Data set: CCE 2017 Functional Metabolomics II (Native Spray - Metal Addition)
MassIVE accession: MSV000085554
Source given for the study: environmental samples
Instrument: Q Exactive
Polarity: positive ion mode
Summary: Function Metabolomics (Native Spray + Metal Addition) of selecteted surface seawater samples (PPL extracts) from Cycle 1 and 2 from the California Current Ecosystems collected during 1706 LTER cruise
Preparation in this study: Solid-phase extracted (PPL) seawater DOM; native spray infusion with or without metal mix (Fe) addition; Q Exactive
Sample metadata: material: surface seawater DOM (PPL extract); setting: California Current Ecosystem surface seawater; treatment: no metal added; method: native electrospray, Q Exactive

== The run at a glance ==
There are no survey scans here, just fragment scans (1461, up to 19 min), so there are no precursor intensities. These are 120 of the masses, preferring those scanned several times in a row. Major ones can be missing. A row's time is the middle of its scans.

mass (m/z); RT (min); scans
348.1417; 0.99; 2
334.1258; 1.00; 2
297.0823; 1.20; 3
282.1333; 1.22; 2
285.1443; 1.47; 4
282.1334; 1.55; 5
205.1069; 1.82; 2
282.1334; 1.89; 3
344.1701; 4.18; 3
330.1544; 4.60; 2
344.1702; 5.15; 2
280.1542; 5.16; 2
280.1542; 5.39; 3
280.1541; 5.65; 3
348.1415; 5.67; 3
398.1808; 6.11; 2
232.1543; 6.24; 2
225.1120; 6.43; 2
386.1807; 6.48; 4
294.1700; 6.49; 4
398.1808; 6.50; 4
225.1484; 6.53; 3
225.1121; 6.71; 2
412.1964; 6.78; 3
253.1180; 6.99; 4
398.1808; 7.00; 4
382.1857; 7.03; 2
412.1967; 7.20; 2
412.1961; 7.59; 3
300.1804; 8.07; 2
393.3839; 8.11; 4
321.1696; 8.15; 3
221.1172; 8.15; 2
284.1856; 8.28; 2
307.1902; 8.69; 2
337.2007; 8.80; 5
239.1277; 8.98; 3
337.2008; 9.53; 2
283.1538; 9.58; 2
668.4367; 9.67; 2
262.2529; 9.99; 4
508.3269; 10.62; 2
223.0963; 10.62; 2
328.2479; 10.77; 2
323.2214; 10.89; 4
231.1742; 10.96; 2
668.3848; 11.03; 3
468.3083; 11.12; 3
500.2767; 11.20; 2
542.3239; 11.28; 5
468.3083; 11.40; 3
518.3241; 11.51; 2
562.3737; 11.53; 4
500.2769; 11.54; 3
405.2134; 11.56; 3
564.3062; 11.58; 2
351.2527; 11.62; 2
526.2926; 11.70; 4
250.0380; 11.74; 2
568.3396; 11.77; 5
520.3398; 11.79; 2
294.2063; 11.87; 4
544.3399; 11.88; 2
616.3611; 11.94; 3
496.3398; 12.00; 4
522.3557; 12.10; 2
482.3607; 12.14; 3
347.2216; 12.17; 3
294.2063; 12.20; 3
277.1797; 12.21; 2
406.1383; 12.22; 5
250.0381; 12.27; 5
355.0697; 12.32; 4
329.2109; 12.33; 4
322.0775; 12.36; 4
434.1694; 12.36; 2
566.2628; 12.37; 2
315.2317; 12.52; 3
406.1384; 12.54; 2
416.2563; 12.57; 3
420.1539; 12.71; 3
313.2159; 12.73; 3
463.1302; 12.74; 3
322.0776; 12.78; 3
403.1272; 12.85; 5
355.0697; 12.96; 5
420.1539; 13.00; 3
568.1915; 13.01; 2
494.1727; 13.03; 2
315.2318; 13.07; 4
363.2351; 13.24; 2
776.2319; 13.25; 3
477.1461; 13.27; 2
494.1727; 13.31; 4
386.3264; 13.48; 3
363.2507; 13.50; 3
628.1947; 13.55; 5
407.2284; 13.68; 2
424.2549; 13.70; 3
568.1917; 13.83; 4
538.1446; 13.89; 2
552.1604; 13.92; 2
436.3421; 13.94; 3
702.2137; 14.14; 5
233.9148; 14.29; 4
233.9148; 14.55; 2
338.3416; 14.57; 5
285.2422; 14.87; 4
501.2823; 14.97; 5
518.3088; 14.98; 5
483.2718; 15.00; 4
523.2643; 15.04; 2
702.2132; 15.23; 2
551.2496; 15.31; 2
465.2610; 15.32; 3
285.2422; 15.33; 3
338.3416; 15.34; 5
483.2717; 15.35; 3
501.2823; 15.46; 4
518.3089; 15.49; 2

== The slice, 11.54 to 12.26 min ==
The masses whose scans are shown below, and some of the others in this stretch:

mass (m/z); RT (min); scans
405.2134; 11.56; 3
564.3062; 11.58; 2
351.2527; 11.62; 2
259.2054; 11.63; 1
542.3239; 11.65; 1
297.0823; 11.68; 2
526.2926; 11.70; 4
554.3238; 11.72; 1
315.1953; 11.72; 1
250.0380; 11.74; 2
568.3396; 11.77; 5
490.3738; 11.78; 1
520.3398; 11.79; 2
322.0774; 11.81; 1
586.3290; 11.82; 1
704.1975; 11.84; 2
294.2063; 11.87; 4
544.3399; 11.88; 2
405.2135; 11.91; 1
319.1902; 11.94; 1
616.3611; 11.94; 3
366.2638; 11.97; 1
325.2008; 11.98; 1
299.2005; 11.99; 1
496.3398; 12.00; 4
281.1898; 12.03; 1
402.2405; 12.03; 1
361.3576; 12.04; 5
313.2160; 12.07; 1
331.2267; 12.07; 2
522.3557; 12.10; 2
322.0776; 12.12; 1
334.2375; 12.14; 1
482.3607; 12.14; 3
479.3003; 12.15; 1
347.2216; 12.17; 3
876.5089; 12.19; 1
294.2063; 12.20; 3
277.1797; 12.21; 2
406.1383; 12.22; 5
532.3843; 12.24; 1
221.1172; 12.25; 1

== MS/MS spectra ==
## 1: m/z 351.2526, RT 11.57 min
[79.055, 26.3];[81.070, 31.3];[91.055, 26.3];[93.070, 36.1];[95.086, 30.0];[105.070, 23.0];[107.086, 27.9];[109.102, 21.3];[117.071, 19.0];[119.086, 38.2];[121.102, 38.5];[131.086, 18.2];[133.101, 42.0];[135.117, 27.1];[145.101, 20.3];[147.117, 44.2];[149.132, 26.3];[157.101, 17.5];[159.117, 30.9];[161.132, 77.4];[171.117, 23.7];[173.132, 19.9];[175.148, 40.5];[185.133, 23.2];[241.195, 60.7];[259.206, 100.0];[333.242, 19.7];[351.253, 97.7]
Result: Composition C21H35O4+; not identified further.
Assigned peaks: m/z 79.055 C6H7+; m/z 81.070 C6H9+; m/z 91.055 C7H7+; m/z 93.070 C7H9+; m/z 95.086 C7H11+; m/z 105.070 C8H9+; m/z 107.086 C8H11+; m/z 109.102 C8H13+; m/z 117.071 C9H9+; m/z 119.086 C9H11+; m/z 131.086 C10H11+; m/z 135.117 C10H15+; m/z 147.117 C11H15+; m/z 149.132 C11H17+; m/z 157.101 C12H13+; m/z 159.117 C12H15+ loss of C9H20O4; m/z 161.132 C12H17+ loss of C9H18O4; m/z 171.117 C13H15+; m/z 173.132 C13H17+ loss of C8H18O4; m/z 175.148 C13H19+ loss of C8H16O4; m/z 185.133 C14H17+; m/z 241.195 C18H25+; m/z 259.206 C18H27O+ loss of C3H8O3; m/z 333.242 C21H33O3+ loss of H2O; m/z 351.253 precursor

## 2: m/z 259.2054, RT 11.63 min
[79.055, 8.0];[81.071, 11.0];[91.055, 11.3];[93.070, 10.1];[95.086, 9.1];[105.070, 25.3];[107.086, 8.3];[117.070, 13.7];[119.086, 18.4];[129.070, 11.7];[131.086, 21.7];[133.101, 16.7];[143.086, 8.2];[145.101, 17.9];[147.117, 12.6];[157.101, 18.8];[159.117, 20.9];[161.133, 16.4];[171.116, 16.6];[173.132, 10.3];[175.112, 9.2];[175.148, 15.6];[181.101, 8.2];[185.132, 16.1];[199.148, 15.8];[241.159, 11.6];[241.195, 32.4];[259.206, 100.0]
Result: Composition C18H27O+; not identified further. Likely class: Fatty Acyls.
Assigned peaks: m/z 79.055 C6H7+ loss of C12H20O; m/z 81.071 C6H9+ loss of C12H18O; m/z 91.055 C7H7+ loss of C11H20O; m/z 93.070 C7H9+ loss of C11H18O; m/z 95.086 C7H11+ loss of C11H16O; m/z 105.070 C8H9+ loss of C10H18O; m/z 107.086 C8H11+ loss of C10H16O; m/z 117.070 C9H9+ loss of C9H18O; m/z 119.086 C9H11+ loss of C9H16O; m/z 129.070 C10H9+ loss of C8H18O; m/z 131.086 C10H11+ loss of C8H16O; m/z 143.086 C11H11+ loss of C7H16O; m/z 147.117 C11H15+ loss of C7H12O; m/z 157.101 C12H13+ loss of C6H14O; m/z 159.117 C12H15+ loss of C6H12O; m/z 161.133 C12H17+ loss of C6H10O; m/z 171.116 C13H15+ loss of C5H12O; m/z 173.132 C13H17+ loss of C5H10O; m/z 175.112 C12H15O+ loss of C6H12; m/z 175.148 C13H19+ loss of C5H8O; m/z 185.132 C14H17+ loss of C4H10O; m/z 199.148 C15H19+ loss of C3H8O; m/z 241.195 C18H25+ loss of H2O; m/z 259.206 precursor

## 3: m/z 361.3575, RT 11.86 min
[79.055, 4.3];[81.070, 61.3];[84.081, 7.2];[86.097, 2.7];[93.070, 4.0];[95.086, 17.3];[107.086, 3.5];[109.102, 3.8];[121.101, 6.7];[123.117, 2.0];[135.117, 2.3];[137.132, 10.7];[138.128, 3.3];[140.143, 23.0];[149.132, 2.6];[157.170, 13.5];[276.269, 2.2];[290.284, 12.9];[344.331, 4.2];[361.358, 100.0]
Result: Ion C24H45N2+, likely [M+H]+ of C24H44N2; structure open.
Ranked candidates for C24H44N2 [M+H]+: CC(C)=CCCC(C)=CCCC(C)=CCN(CC=C(C)C)CCCCN (in silico): 21%; other: 79%
Assigned peaks: m/z 79.055 C6H7+; m/z 81.070 C6H9+; m/z 84.081 C5H10N+; m/z 86.097 C5H12N+; m/z 93.070 C7H9+; m/z 95.086 C7H11+; m/z 107.086 C8H11+; m/z 109.102 C8H13+; m/z 137.132 C10H17+; m/z 138.128 C9H16N+; m/z 140.143 C9H18N+; m/z 149.132 C11H17+; m/z 157.170 C9H21N2+; m/z 290.284 C20H36N+ loss of C4H9N; m/z 344.331 C24H42N+ loss of NH3; m/z 361.358 precursor

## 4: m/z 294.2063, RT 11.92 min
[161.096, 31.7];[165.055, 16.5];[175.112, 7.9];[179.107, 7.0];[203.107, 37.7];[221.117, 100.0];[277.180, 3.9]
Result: Composition C17H28NO3+; not identified further.
Assigned peaks: m/z 161.096 C11H13O+ loss of C6H15NO2; m/z 165.055 C9H9O3+ loss of C8H19N; m/z 175.112 C12H15O+ loss of C5H13NO2; m/z 179.107 C11H15O2+ loss of C6H13NO; m/z 221.117 C13H17O3+ loss of C4H11N

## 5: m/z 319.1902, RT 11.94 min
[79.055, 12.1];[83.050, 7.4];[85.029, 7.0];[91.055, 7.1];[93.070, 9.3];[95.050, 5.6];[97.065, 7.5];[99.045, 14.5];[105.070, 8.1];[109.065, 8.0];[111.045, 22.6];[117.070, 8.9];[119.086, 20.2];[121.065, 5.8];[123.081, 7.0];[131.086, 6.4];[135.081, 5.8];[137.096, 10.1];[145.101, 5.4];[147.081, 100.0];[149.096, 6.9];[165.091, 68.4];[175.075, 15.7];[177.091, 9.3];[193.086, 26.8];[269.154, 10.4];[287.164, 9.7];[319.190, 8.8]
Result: Composition C19H27O4+; not identified further.
Assigned peaks: m/z 79.055 C6H7+; m/z 83.050 C5H7O+; m/z 85.029 C4H5O2+; m/z 91.055 C7H7+; m/z 93.070 C7H9+; m/z 95.050 C6H7O+; m/z 97.065 C6H9O+; m/z 99.045 C5H7O2+; m/z 105.070 C8H9+; m/z 109.065 C7H9O+; m/z 111.045 C6H7O2+; m/z 117.070 C9H9+; m/z 119.086 C9H11+; m/z 121.065 C8H9O+ loss of C11H18O3; m/z 123.081 C8H11O+ loss of C11H16O3; m/z 131.086 C10H11+ loss of C9H16O4; m/z 135.081 C9H11O+ loss of C10H16O3; m/z 137.096 C9H13O+ loss of C10H14O3; m/z 147.081 C10H11O+ loss of C9H16O3; m/z 149.096 C10H13O+ loss of C9H14O3; m/z 165.091 C10H13O2+ loss of C9H14O2; m/z 175.075 C11H11O2+ loss of C8H16O2; m/z 177.091 C11H13O2+ loss of C8H14O2; m/z 193.086 C11H13O3+ loss of C8H14O; m/z 269.154 C18H21O2+; m/z 287.164 C18H23O3+ loss of CH4O; m/z 319.190 precursor

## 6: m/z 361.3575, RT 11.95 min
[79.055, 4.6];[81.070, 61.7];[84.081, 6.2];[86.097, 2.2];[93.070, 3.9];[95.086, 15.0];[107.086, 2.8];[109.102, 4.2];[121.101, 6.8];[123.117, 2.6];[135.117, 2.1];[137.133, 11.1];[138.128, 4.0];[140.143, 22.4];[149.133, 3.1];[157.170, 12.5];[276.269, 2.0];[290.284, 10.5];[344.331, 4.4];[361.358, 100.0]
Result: Ion C24H45N2+, likely [M+H]+ of C24H44N2; structure open.
Ranked candidates for C24H44N2 [M+H]+: CC(C)=CCCC(C)=CCCC(C)=CCN(CC=C(C)C)CCCCN (in silico): 21%; other: 79%
Assigned peaks: m/z 79.055 C6H7+; m/z 81.070 C6H9+; m/z 84.081 C5H10N+; m/z 93.070 C7H9+; m/z 95.086 C7H11+; m/z 107.086 C8H11+; m/z 109.102 C8H13+; m/z 123.117 C9H15+; m/z 137.133 C10H17+; m/z 138.128 C9H16N+; m/z 140.143 C9H18N+; m/z 149.133 C11H17+; m/z 157.170 C9H21N2+; m/z 290.284 C20H36N+ loss of C4H9N; m/z 344.331 C24H42N+ loss of NH3; m/z 361.358 precursor

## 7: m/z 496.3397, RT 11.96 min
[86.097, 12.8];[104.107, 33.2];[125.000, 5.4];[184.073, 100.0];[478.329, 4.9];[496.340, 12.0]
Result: LPC 16:0, C24H50NO7P, [M+H]+; lysophosphatidylcholine by its class-specific fragments. The spectrum gives chain length, not branching or attachment site.
Assigned peaks: m/z 86.097 C5H12N+; m/z 104.107 C5H14NO+; m/z 125.000 C2H6O4P+; m/z 184.073 C5H15NO4P+; m/z 478.329 C24H49NO6P+ loss of H2O; m/z 496.340 precursor

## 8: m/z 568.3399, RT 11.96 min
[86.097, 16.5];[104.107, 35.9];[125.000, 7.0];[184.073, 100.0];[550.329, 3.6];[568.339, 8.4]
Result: Lipid: LPC 22:6 (C30H50NO7P, [M+H]+).
Assigned peaks: m/z 86.097 C5H12N+; m/z 104.107 C5H14NO+; m/z 125.000 C2H6O4P+; m/z 184.073 C5H15NO4P+; m/z 568.339 precursor

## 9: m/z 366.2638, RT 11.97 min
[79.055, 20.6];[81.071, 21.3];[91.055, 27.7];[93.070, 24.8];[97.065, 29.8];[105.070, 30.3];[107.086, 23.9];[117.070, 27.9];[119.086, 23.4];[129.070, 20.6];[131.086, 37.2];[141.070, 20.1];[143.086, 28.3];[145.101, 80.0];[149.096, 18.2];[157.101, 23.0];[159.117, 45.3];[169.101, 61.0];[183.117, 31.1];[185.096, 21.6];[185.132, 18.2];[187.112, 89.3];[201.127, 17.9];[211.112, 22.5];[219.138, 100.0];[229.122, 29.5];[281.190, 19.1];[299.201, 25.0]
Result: Composition C21H36NO4+; not identified further.
Assigned peaks: m/z 79.055 C6H7+; m/z 81.071 C6H9+; m/z 91.055 C7H7+; m/z 93.070 C7H9+; m/z 97.065 C6H9O+; m/z 105.070 C8H9+; m/z 107.086 C8H11+; m/z 117.070 C9H9+; m/z 119.086 C9H11+; m/z 129.070 C10H9+; m/z 131.086 C10H11+; m/z 141.070 C11H9+; m/z 143.086 C11H11+; m/z 149.096 C10H13O+; m/z 157.101 C12H13+; m/z 159.117 C12H15+; m/z 169.101 C13H13+; m/z 183.117 C14H15+; m/z 185.096 C13H13O+; m/z 185.132 C14H17+; m/z 187.112 C13H15O+; m/z 201.127 C14H17O+; m/z 219.138 C14H19O2+ loss of C7H17NO2; m/z 299.201 C20H27O2+

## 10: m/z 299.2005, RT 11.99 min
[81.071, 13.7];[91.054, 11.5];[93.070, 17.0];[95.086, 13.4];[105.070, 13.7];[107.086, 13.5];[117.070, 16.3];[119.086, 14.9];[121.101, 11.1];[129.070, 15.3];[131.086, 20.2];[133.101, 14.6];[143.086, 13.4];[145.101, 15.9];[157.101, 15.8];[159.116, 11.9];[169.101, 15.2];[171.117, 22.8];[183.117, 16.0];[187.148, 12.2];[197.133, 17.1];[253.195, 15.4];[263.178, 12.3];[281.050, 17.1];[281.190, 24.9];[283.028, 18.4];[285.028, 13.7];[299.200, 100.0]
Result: Composition C20H27O2+; not identified further.
Assigned peaks: m/z 81.071 C6H9+; m/z 91.054 C7H7+; m/z 93.070 C7H9+; m/z 95.086 C7H11+; m/z 105.070 C8H9+ loss of C12H18O2; m/z 107.086 C8H11+ loss of C12H16O2; m/z 117.070 C9H9+ loss of C11H18O2; m/z 119.086 C9H11+ loss of C11H16O2; m/z 129.070 C10H9+ loss of C10H18O2; m/z 131.086 C10H11+ loss of C10H16O2; m/z 143.086 C11H11+ loss of C9H16O2; m/z 157.101 C12H13+ loss of C8H14O2; m/z 159.116 C12H15+ loss of C8H12O2; m/z 169.101 C13H13+ loss of C7H14O2; m/z 171.117 C13H15+ loss of C7H12O2; m/z 183.117 C14H15+ loss of C6H12O2; m/z 187.148 C14H19+ loss of C6H8O2; m/z 197.133 C15H17+ loss of C5H10O2; m/z 253.195 C19H25+ loss of CH2O2; m/z 281.190 C20H25O+ loss of H2O; m/z 299.200 precursor

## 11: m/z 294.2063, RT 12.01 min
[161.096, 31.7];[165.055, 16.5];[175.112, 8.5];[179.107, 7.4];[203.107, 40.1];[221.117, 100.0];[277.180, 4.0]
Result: Composition C17H28NO3+; not identified further.
Assigned peaks: m/z 161.096 C11H13O+ loss of C6H15NO2; m/z 165.055 C9H9O3+ loss of C8H19N; m/z 175.112 C12H15O+ loss of C5H13NO2; m/z 179.107 C11H15O2+ loss of C6H13NO; m/z 221.117 C13H17O3+ loss of C4H11N; m/z 277.180 C17H25O3+ loss of NH3

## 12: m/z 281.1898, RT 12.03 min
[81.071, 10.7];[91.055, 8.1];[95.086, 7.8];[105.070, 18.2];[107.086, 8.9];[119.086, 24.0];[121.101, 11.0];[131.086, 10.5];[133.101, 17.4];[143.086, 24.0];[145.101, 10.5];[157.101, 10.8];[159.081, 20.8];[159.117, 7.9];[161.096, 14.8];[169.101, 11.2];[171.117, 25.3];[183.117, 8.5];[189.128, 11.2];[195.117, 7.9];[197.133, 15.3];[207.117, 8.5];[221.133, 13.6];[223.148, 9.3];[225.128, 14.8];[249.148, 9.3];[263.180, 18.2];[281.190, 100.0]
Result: Composition C20H25O+; not identified further.
Assigned peaks: m/z 81.071 C6H9+; m/z 91.055 C7H7+ loss of C13H18O; m/z 95.086 C7H11+ loss of C13H14O; m/z 105.070 C8H9+ loss of C12H16O; m/z 107.086 C8H11+ loss of C12H14O; m/z 119.086 C9H11+ loss of C11H14O; m/z 131.086 C10H11+ loss of C10H14O; m/z 143.086 C11H11+ loss of C9H14O; m/z 157.101 C12H13+ loss of C8H12O; m/z 159.081 C11H11O+ loss of C9H14; m/z 159.117 C12H15+ loss of C8H10O; m/z 161.096 C11H13O+ loss of C9H12; m/z 169.101 C13H13+ loss of C7H12O; m/z 171.117 C13H15+ loss of C7H10O; m/z 183.117 C14H15+ loss of C6H10O; m/z 189.128 C13H17O+ loss of C7H8; m/z 195.117 C15H15+ loss of C5H10O; m/z 197.133 C15H17+ loss of C5H8O; m/z 207.117 C16H15+ loss of C4H10O; m/z 221.133 C17H17+ loss of C3H8O; m/z 223.148 C17H19+ loss of C3H6O; m/z 225.128 C16H17O+ loss of C4H8; m/z 263.180 C20H23+ loss of H2O; m/z 281.190 precursor

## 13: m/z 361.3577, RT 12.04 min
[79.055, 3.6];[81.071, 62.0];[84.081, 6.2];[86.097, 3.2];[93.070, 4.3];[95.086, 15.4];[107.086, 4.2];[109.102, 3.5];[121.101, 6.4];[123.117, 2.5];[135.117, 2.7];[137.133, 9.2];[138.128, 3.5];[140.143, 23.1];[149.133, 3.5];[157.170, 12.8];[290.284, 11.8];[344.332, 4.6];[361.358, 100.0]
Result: Ion C24H45N2+, likely [M+H]+ of C24H44N2; structure open.
Ranked candidates for C24H44N2 [M+H]+: CC(C)=CCCC(C)=CCCC(C)=CCN(CC=C(C)C)CCCCN (in silico): 21%; other: 79%
Assigned peaks: m/z 79.055 C6H7+; m/z 81.071 C6H9+; m/z 84.081 C5H10N+; m/z 86.097 C5H12N+; m/z 93.070 C7H9+; m/z 95.086 C7H11+; m/z 107.086 C8H11+; m/z 109.102 C8H13+; m/z 135.117 C10H15+; m/z 137.133 C10H17+; m/z 138.128 C9H16N+; m/z 140.143 C9H18N+; m/z 149.133 C11H17+; m/z 157.170 C9H21N2+; m/z 344.332 C24H42N+ loss of NH3; m/z 361.358 precursor

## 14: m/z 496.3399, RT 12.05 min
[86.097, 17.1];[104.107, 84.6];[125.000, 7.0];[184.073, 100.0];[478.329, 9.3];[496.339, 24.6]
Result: lysophosphatidylcholine; LPC 16:0; C24H50NO7P; [M+H]+. Branching and the place of the chain on the backbone are not determined.
Assigned peaks: m/z 86.097 C5H12N+; m/z 104.107 C5H14NO+; m/z 125.000 C2H6O4P+; m/z 184.073 C5H15NO4P+; m/z 478.329 C24H49NO6P+ loss of H2O; m/z 496.339 precursor

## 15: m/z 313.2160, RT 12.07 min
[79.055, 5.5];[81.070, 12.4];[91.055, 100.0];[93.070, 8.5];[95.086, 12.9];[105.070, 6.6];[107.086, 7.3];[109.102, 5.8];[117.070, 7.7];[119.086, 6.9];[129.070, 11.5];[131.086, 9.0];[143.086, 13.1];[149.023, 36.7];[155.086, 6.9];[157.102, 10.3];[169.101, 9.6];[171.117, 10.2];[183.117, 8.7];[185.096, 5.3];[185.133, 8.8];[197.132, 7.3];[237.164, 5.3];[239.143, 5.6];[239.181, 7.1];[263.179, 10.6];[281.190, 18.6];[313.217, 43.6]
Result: Composition C21H29O2+; not identified further.
Assigned peaks: m/z 79.055 C6H7+; m/z 81.070 C6H9+; m/z 91.055 C7H7+; m/z 93.070 C7H9+; m/z 95.086 C7H11+; m/z 105.070 C8H9+; m/z 107.086 C8H11+; m/z 109.102 C8H13+; m/z 117.070 C9H9+ loss of C12H20O2; m/z 119.086 C9H11+ loss of C12H18O2; m/z 129.070 C10H9+ loss of C11H20O2; m/z 131.086 C10H11+ loss of C11H18O2; m/z 143.086 C11H11+ loss of C10H18O2; m/z 155.086 C12H11+ loss of C9H18O2; m/z 157.102 C12H13+ loss of C9H16O2; m/z 169.101 C13H13+ loss of C8H16O2; m/z 171.117 C13H15+ loss of C8H14O2; m/z 183.117 C14H15+ loss of C7H14O2; m/z 185.096 C13H13O+ loss of C8H16O; m/z 185.133 C14H17+ loss of C7H12O2; m/z 197.132 C15H17+ loss of C6H12O2; m/z 237.164 C18H21+ loss of C3H8O2; m/z 239.143 C17H19O+ loss of C4H10O; m/z 239.181 C18H23+ loss of C3H6O2; m/z 313.217 precursor

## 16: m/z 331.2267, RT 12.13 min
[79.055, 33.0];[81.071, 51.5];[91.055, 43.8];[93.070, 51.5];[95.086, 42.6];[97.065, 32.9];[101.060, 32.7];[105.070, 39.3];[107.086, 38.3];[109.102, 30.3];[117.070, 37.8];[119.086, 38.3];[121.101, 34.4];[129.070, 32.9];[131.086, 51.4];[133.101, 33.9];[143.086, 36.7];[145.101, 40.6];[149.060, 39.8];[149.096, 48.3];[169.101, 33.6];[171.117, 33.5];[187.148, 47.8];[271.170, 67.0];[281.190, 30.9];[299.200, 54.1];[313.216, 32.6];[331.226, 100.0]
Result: Composition C21H31O3+; not identified further.
Assigned peaks: m/z 79.055 C6H7+; m/z 81.071 C6H9+; m/z 91.055 C7H7+; m/z 93.070 C7H9+; m/z 95.086 C7H11+; m/z 97.065 C6H9O+; m/z 101.060 C5H9O2+; m/z 105.070 C8H9+; m/z 107.086 C8H11+; m/z 109.102 C8H13+; m/z 117.070 C9H9+; m/z 119.086 C9H11+; m/z 129.070 C10H9+; m/z 131.086 C10H11+; m/z 143.086 C11H11+ loss of C10H20O3; m/z 149.060 C9H9O2+ loss of C12H22O; m/z 149.096 C10H13O+ loss of C11H18O2; m/z 169.101 C13H13+ loss of C8H18O3; m/z 171.117 C13H15+ loss of C8H16O3; m/z 187.148 C14H19+ loss of C7H12O3; m/z 271.170 C18H23O2+ loss of C3H8O; m/z 331.226 precursor

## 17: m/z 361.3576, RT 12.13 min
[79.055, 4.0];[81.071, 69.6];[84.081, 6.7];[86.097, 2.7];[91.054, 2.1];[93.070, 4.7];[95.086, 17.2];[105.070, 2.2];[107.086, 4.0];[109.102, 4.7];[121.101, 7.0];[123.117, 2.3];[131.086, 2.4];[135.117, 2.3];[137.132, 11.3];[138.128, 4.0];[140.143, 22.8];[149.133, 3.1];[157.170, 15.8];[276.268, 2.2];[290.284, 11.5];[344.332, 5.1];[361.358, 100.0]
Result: Ion C24H45N2+, likely [M+H]+ of C24H44N2; structure open.
Ranked candidates for C24H44N2 [M+H]+: CC(C)=CCCC(C)=CCCC(C)=CCN(CC=C(C)C)CCCCN (in silico): 21%; other: 79%
Assigned peaks: m/z 79.055 C6H7+; m/z 81.071 C6H9+; m/z 84.081 C5H10N+; m/z 93.070 C7H9+; m/z 95.086 C7H11+; m/z 107.086 C8H11+; m/z 109.102 C8H13+; m/z 137.132 C10H17+; m/z 138.128 C9H16N+; m/z 140.143 C9H18N+; m/z 149.133 C11H17+; m/z 157.170 C9H21N2+; m/z 344.332 C24H42N+ loss of NH3; m/z 361.358 precursor

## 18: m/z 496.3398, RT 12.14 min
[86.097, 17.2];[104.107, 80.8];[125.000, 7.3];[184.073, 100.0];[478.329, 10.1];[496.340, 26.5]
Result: [M+H]+ of LPC 16:0, C24H50NO7P (rule-based lipid annotation). Branching and the place of the chain on the backbone are not determined.
Assigned peaks: m/z 86.097 C5H12N+; m/z 104.107 C5H14NO+; m/z 125.000 C2H6O4P+; m/z 184.073 C5H15NO4P+; m/z 478.329 C24H49NO6P+ loss of H2O; m/z 496.340 precursor

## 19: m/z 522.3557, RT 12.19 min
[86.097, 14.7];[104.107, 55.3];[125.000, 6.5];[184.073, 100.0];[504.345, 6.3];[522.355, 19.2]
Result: Lipid: LPC 18:1 (C26H52NO7P, [M+H]+). Double-bond position and branching are not determined.
Assigned peaks: m/z 86.097 C5H12N+; m/z 104.107 C5H14NO+; m/z 125.000 C2H6O4P+; m/z 184.073 C5H15NO4P+; m/z 504.345 C26H51NO6P+ loss of H2O; m/z 522.355 precursor

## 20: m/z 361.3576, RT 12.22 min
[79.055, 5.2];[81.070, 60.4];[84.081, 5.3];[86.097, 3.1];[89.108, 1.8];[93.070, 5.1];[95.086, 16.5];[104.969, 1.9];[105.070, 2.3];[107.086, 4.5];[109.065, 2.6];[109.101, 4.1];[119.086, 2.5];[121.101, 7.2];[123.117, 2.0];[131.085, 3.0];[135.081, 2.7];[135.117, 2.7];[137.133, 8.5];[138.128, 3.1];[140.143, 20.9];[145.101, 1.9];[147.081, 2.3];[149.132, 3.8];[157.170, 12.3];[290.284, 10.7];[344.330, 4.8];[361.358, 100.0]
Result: Ion C24H45N2+, likely [M+H]+ of C24H44N2; structure open.
Ranked candidates for C24H44N2 [M+H]+: CC(C)=CCCC(C)=CCCC(C)=CCN(CC=C(C)C)CCCCN (in silico): 21%; other: 79%
Assigned peaks: m/z 79.055 C6H7+; m/z 81.070 C6H9+; m/z 84.081 C5H10N+; m/z 86.097 C5H12N+; m/z 93.070 C7H9+; m/z 95.086 C7H11+; m/z 107.086 C8H11+; m/z 109.101 C8H13+; m/z 119.086 C9H11+; m/z 131.085 C10H11+; m/z 135.117 C10H15+; m/z 137.133 C10H17+; m/z 138.128 C9H16N+; m/z 140.143 C9H18N+; m/z 149.132 C11H17+; m/z 157.170 C9H21N2+; m/z 290.284 C20H36N+ loss of C4H9N; m/z 361.358 precursor

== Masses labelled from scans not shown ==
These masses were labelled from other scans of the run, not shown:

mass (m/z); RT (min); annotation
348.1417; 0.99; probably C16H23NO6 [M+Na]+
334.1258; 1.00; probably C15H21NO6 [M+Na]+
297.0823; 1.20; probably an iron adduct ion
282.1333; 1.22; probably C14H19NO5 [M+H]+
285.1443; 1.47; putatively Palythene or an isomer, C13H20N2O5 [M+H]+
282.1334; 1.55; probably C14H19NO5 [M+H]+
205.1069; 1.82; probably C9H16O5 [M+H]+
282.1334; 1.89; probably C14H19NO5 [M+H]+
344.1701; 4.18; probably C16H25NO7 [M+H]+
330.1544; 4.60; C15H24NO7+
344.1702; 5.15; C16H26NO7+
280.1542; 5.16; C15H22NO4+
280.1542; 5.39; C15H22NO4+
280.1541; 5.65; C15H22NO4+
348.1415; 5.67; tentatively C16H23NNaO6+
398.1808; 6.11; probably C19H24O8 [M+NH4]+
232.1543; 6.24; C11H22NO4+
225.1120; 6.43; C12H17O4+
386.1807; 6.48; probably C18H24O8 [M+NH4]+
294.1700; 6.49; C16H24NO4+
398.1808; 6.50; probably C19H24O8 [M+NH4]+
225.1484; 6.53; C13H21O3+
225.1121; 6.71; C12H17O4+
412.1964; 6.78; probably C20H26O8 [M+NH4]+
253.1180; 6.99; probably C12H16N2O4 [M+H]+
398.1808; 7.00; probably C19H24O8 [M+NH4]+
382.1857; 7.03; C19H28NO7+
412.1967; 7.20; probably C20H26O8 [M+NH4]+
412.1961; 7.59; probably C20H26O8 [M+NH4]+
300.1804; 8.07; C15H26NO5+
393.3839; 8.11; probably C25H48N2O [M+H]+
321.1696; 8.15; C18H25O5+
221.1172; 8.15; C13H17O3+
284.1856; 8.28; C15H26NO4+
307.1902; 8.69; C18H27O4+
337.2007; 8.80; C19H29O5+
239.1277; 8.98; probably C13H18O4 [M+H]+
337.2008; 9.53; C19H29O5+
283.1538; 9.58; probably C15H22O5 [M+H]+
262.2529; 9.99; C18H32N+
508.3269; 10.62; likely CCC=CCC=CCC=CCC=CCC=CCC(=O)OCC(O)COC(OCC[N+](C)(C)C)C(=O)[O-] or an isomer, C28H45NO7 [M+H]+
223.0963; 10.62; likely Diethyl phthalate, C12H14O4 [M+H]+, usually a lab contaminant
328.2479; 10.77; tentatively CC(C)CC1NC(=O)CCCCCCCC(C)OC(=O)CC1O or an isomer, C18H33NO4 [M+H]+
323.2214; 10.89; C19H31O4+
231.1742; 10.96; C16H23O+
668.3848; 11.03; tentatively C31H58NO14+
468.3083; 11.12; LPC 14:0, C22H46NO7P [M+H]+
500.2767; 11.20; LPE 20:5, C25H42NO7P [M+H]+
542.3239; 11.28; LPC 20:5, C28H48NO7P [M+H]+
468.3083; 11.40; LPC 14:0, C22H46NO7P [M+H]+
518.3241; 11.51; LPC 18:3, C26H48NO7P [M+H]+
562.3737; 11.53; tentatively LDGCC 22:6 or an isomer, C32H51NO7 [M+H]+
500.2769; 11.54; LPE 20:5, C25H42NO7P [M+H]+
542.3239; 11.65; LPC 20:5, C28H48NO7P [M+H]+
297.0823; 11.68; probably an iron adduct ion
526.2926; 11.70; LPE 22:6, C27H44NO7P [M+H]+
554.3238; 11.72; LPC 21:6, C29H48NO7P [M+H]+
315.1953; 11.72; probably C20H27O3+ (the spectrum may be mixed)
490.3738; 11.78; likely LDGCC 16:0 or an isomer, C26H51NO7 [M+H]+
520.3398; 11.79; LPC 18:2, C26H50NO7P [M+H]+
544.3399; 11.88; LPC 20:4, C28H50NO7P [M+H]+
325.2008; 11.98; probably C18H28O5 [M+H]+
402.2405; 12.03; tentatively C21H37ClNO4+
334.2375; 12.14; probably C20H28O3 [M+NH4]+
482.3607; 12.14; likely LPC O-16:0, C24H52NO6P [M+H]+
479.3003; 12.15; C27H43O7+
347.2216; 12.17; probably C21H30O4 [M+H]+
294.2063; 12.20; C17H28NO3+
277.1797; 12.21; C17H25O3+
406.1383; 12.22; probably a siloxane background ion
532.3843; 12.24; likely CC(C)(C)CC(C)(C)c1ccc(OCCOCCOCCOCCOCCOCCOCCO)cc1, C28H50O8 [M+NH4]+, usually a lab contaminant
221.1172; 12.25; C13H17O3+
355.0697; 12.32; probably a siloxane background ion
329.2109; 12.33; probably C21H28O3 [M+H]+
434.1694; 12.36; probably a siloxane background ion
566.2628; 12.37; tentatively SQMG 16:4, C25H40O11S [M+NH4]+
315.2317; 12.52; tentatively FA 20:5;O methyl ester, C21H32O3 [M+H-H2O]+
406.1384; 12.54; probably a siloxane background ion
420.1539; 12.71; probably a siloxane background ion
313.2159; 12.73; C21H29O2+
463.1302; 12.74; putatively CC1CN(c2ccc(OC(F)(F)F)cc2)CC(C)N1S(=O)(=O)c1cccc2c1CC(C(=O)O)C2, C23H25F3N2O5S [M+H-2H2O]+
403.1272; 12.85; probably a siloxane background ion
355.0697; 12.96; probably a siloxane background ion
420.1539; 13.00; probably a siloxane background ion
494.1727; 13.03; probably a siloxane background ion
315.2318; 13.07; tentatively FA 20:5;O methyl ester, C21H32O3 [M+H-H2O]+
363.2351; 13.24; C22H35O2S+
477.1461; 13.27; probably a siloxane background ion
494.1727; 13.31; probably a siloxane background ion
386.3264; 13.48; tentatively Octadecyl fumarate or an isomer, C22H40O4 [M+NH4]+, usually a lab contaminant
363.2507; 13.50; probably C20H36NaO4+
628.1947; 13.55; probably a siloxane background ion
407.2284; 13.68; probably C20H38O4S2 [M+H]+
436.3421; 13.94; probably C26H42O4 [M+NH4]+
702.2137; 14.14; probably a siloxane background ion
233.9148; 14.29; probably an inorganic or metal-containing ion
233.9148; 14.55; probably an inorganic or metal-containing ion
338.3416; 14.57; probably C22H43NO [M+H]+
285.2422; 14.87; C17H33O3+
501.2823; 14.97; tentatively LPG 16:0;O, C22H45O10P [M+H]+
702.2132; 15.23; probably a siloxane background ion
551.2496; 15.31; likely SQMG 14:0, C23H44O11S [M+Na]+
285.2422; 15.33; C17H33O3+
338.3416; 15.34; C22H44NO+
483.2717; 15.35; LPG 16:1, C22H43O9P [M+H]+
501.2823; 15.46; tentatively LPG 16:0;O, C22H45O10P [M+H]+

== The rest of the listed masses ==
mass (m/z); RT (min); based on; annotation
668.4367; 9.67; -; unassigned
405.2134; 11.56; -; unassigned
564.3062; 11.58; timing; probably [M+Na]+ of the molecule that gives 542.3239 (LPC 20:5)
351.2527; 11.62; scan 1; C21H35O4+
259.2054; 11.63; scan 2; C18H27O+
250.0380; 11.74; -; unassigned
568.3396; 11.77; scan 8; LPC 22:6, C30H50NO7P [M+H]+
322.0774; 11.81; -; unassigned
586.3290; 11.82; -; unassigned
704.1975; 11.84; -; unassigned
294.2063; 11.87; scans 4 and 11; C17H28NO3+
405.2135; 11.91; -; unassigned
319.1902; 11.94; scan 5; C19H27O4+
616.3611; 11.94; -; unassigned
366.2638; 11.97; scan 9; C21H36NO4+
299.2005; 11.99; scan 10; C20H27O2+
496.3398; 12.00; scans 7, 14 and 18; LPC 16:0, C24H50NO7P [M+H]+
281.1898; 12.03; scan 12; C20H25O+
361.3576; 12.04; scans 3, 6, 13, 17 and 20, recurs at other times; probably C24H44N2 [M+H]+ (perhaps background, or a peak's tail)
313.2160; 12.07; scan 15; C21H29O2+
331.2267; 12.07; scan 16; C21H31O3+
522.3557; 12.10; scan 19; LPC 18:1, C26H52NO7P [M+H]+
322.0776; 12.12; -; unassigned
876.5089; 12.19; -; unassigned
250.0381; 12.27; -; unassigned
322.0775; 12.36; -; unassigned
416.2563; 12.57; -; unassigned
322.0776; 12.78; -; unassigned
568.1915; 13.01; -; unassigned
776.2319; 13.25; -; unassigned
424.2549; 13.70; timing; probably [M+NH4]+ of the molecule that gives 407.2284 (C20H38O4S2)
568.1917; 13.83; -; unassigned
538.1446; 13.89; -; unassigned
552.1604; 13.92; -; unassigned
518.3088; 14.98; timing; probably [M+NH4]+ of the molecule that gives 501.2823 (tentatively LPG 16:0;O)
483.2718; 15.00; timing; probably [M+H-H2O]+ of the molecule that gives 501.2823 (tentatively LPG 16:0;O)
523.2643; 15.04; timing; probably [M+Na]+ of the molecule that gives 501.2823 (tentatively LPG 16:0;O)
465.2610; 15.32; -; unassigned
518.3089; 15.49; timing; probably [M+NH4]+ of the molecule that gives 501.2823 (tentatively LPG 16:0;O)

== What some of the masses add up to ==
- At 11.65 min, 2 masses probably come from one molecule, LPC 20:5 (C28H48NO7P): 542.3239 [M+H]+ and 564.3062 [M+Na]+.
- At 13.68 min, 2 masses probably come from one molecule, C20H38O4S2: 407.2284 [M+H]+ and 424.2549 [M+NH4]+.
- At 14.97 min, 4 masses probably come from one molecule, tentatively LPG 16:0;O (C22H45O10P): 501.2823 [M+H]+, 523.2643 [M+Na]+, 518.3088 [M+NH4]+ and 483.2718 [M+H-H2O]+.
- At 15.46 min, 2 masses probably come from one molecule, tentatively LPG 16:0;O (C22H45O10P): 501.2823 [M+H]+ and 518.3089 [M+NH4]+.